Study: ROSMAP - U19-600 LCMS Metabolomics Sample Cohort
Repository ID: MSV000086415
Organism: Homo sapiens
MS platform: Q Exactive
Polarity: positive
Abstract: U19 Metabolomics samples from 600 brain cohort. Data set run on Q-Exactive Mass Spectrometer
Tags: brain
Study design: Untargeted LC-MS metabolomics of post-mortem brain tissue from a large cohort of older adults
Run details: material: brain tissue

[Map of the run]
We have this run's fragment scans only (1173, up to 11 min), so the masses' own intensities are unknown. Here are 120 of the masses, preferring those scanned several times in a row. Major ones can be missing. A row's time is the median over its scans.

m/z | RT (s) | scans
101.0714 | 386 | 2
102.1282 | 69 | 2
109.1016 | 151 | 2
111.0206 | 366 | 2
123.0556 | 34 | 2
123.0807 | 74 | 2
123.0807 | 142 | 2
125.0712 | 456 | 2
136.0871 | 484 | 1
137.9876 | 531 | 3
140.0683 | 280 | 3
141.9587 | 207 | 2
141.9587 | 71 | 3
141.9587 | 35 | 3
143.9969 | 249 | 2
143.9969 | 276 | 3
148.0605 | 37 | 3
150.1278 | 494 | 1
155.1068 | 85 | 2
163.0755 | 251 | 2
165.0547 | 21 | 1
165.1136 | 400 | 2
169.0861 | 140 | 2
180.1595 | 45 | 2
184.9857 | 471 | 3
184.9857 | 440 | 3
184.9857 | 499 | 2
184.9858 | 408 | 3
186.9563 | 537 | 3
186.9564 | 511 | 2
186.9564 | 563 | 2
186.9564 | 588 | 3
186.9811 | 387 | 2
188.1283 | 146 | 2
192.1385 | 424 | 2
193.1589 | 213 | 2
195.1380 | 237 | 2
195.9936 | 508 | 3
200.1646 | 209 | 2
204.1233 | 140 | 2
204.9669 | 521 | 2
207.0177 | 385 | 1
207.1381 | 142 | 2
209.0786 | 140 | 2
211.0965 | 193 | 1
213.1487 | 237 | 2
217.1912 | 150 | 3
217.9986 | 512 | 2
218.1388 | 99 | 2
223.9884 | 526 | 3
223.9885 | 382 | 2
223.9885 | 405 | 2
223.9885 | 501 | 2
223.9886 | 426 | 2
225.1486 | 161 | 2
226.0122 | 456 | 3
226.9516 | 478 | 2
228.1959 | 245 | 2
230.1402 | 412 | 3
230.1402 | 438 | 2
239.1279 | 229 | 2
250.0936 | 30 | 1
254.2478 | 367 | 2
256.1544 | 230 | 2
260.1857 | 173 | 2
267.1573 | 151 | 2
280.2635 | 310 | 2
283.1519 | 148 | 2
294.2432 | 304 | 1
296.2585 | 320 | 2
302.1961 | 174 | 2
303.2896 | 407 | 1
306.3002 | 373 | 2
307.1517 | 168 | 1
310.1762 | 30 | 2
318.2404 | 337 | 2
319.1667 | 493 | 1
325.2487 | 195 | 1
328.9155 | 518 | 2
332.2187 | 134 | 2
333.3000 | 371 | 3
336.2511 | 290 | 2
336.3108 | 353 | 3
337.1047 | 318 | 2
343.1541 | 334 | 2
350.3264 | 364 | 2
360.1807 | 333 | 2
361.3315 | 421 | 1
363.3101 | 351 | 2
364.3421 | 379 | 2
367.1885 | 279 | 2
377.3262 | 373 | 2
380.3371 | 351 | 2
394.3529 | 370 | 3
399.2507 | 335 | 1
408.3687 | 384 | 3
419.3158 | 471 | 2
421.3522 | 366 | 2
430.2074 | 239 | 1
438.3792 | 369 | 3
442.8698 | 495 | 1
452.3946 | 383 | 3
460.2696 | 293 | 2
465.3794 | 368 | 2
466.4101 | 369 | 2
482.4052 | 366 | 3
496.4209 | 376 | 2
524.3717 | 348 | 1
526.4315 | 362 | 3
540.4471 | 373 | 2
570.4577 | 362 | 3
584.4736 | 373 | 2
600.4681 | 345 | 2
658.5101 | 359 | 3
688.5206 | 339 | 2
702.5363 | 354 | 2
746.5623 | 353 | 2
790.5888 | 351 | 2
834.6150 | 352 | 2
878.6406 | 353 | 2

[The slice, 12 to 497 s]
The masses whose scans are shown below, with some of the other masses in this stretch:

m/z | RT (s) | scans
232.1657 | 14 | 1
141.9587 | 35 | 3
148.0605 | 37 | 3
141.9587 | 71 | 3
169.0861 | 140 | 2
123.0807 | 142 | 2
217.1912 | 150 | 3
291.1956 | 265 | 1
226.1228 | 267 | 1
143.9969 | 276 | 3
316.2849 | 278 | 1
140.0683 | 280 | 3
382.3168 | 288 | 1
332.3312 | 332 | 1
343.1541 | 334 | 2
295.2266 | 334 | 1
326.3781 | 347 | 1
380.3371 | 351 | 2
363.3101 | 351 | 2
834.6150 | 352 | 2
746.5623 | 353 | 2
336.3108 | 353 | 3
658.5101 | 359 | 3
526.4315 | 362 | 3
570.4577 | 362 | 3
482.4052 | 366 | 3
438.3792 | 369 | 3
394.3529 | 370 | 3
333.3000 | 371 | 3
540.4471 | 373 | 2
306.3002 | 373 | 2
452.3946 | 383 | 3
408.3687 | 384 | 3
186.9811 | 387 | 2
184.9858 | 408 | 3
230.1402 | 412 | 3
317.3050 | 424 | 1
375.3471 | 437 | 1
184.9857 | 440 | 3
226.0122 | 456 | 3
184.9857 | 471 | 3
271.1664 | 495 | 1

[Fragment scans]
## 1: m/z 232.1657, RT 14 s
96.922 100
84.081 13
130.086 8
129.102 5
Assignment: Ion formula probably C10H22N3O3+. This ion alone may not settle the call. Some main peaks are unassigned, so the spectrum may be mixed.

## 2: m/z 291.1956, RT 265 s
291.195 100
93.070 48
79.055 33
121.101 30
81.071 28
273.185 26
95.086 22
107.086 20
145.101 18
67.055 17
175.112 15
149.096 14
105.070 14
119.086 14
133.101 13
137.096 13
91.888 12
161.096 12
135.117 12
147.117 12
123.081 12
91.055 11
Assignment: Fragments: 121.101 C9H13+, 93.070 C7H9+, 81.071 C6H9+, 79.055 C6H7+. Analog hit: FA 18:4;O | [M+H]+ | delta -2.0157 | -H2. Formula C18H26O3, [M+H]+. The scaffold is a hypothesis.

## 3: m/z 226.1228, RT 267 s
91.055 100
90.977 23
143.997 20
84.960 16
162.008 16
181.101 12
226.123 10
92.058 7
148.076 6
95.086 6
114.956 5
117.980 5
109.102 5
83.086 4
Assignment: Peaks explained: 181.101 C14H13+, 148.076 C9H10NO+, 91.055 C7H7+. The ion is C15H16NO+. Confidence 0.94.

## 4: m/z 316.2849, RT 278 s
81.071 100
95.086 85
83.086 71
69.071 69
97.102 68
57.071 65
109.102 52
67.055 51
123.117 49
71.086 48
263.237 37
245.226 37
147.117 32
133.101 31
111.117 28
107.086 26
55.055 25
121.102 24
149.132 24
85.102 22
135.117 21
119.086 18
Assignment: Fragments: 97.102 C7H13+, 95.086 C7H11+, 83.086 C6H11+, 81.071 C6H9+, 69.071 C5H9+, 57.071 C4H9+. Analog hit: Neodihydroprotolichesterinic acid | CC1C(=O)OC(CCCCCCCCCC(C)(C)C)C1C(=O)O | [M+NH4]+ | delta -27.9949 | -CO. So [M+NH4]+ of C18H34O3. The link is tentative.

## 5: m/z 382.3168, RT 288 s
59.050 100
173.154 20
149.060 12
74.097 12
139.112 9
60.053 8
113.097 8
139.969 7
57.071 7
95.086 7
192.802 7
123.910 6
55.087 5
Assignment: Fragments: 173.154 C10H21O2+, 59.050 C3H7O+. Likely formula C19H40O6 ([M+NH4]+, ion C19H44NO6+). Confidence 0.93. Class: Organooxygen compounds.
Candidates for C19H40O6 [M+NH4]+, with the chance of each:
5,8,11,14-tetramethyl-4,7,10,13,16-pentaoxaicosan-2-ol, CCCCOCC(C)OCC(C)OCC(C)OCC(C)OCC(C)O 0.16
CCCCOC(C)COC(C)COC(C)COC(C)COC(C)CO 0.14
CC(C)COC(C)COC(C)COC(C)COC(C)COC(C)CO 0.04
other 0.66

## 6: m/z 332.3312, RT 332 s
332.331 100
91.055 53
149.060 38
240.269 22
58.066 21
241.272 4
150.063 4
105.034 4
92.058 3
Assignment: Fragment formulas: 240.269 C16H34N+, 91.055 C7H7+, 58.066 C3H8N+. The ion is C23H42N+. Confidence 1.00.

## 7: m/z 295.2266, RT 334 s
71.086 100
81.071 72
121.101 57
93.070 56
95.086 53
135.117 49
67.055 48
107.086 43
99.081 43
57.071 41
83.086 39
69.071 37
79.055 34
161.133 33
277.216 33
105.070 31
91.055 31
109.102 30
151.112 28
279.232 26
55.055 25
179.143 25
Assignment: Peaks explained: 121.101 C9H13+, 81.071 C6H9+, 71.086 C5H11+. FA 18:3;O, C18H30O3, [M+H]+ (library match).

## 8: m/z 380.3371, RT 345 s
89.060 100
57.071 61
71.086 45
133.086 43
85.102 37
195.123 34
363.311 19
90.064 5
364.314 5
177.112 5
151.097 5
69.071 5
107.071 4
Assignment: Assigned product ions: 363.311 C20H43O5+, 195.123 C8H19O5+, 151.097 C6H15O4+, 85.102 C6H13+, 71.086 C5H11+, 57.071 C4H9+. [M+NH4]+ of C20H42O5; probably 3,6,9,12-Tetraoxatetracosan-1-ol, CCCCCCCCCCCCOCCOCCOCCOCCO or a near isomer. Confidence 0.80.

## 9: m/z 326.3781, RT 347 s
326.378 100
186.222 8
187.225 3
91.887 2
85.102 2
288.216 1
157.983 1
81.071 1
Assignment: Peaks explained: 186.222 C12H28N+, 85.102 C6H13+. The ion is C22H48N+. Confidence 0.99. Class: Organonitrogen compounds.

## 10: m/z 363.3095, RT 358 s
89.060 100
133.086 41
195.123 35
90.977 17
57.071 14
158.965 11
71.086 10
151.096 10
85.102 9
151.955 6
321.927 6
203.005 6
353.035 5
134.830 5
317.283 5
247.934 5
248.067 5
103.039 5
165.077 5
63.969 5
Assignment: This mass peaks at the same time as that of scan 8, and the two masses fit one molecule, C20H42O5, as [M+NH4]+ there and [M+H]+ here. So this ion is probably C20H43O5+.

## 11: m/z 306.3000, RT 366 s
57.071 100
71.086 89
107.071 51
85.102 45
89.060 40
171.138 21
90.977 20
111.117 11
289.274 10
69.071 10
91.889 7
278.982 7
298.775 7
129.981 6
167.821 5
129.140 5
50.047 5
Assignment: Fragments: 107.071 C4H11O3+, 71.086 C5H11+, 57.071 C4H9+. Likely formula C17H36O3 ([M+NH4]+, ion C17H40NO3+). Confidence 0.95.
Candidates for C17H36O3 [M+NH4]+, with the chance of each:
2-[2-(11-methyldodecoxy)ethoxy]ethanol, CC(C)CCCCCCCCCCOCCOCCO 0.07
2-(2-tridecoxyethoxy)ethanol, CCCCCCCCCCCCCOCCOCCO 0.06
other 0.87

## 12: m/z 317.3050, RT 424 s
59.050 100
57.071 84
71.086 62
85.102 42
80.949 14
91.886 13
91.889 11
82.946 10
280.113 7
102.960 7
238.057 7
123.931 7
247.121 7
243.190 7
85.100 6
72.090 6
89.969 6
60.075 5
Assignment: Fragments: 71.086 C5H11+, 59.050 C3H7O+, 57.071 C4H9+. Likely formula C19H40O3 ([M+H]+, ion C19H41O3+). Confidence 0.93.

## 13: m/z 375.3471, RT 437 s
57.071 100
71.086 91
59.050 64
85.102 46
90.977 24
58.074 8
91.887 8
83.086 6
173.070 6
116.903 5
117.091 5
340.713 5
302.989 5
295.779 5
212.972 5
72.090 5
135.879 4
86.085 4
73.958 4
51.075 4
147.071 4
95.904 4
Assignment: Peaks explained: 117.091 C6H13O2+, 85.102 C6H13+, 83.086 C6H11+, 71.086 C5H11+, 59.050 C3H7O+, 57.071 C4H9+. Likely formula C22H46O4 ([M+H]+, ion C22H47O4+). Confidence 0.97.
Candidates for C22H46O4 [M+H]+, with the chance of each:
2-[2-[2-(11-methyldodecoxy)propoxy]propoxy]propan-1-ol, CC(C)CCCCCCCCCCOC(C)COC(C)COC(C)CO 0.09
CCCCCCCCCCCCCOCC(C)OCC(C)OCC(C)O (in silico) 0.07
other 0.84

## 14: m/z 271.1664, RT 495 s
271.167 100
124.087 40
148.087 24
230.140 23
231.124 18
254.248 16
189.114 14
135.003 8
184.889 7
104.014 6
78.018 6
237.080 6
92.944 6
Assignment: The ion is C14H19N6+. This ion alone may not settle the call. Confidence 0.94.

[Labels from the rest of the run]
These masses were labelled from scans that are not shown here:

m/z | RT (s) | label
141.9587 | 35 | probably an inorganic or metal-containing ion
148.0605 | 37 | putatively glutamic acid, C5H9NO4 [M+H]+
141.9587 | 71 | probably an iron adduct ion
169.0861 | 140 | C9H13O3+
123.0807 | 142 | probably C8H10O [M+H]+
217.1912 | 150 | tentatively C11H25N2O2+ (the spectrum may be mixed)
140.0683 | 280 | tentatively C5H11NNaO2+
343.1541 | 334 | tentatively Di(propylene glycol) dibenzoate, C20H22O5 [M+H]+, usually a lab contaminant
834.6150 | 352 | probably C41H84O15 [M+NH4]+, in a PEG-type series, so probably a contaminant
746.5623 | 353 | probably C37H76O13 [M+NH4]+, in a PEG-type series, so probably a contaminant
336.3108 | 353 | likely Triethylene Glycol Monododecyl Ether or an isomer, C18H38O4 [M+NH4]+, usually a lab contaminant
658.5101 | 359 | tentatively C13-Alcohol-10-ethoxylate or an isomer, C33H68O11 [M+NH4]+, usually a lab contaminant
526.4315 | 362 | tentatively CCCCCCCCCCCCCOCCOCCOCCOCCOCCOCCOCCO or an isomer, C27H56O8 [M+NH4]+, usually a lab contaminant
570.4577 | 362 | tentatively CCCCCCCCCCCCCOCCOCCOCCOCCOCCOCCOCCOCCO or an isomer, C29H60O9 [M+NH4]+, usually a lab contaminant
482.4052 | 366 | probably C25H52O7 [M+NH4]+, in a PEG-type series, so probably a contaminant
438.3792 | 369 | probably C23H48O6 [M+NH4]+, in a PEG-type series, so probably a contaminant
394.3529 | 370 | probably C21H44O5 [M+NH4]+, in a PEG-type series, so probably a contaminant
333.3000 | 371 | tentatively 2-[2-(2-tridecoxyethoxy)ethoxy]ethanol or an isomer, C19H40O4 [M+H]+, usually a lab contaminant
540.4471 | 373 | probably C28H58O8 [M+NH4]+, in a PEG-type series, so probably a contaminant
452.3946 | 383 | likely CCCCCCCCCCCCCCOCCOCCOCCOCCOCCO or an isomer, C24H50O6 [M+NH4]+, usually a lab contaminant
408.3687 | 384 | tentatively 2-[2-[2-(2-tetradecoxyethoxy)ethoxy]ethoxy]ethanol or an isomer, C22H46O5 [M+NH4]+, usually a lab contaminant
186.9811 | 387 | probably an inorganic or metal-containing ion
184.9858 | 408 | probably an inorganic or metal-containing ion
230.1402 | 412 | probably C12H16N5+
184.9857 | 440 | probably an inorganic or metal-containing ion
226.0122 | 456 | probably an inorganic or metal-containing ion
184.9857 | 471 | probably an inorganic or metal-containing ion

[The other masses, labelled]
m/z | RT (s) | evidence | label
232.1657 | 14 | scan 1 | tentatively C10H22N3O3+ (the spectrum may be mixed)
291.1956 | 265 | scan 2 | probably C18H26O3 [M+H]+
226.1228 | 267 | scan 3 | C15H16NO+
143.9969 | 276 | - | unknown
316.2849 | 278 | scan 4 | probably C18H34O3 [M+NH4]+
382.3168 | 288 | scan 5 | probably C19H40O6 [M+NH4]+
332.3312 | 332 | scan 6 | C23H42N+
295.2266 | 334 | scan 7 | putatively FA 18:3;O, C18H30O3 [M+H]+
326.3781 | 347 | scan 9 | C22H48N+
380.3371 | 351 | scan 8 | likely 3,6,9,12-Tetraoxatetracosan-1-ol or an isomer, C20H42O5 [M+NH4]+, usually a lab contaminant
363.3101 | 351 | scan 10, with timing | probably [M+H]+ of the molecule that gives 380.3371 (likely 3,6,9,12-Tetraoxatetracosan-1-ol or an isomer), usually a lab contaminant
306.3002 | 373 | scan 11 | probably C17H36O3 [M+NH4]+, in a PEG-type series, so probably a contaminant
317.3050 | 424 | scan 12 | probably C19H40O3 [M+H]+
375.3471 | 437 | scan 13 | probably C22H46O4 [M+H]+
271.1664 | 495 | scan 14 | probably C14H19N6+

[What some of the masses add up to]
- At 351 s, 2 masses probably come from one molecule, likely 3,6,9,12-Tetraoxatetracosan-1-ol or an isomer (C20H42O5), usually a lab contaminant: 380.3371 [M+NH4]+ and 363.3101 [M+H]+.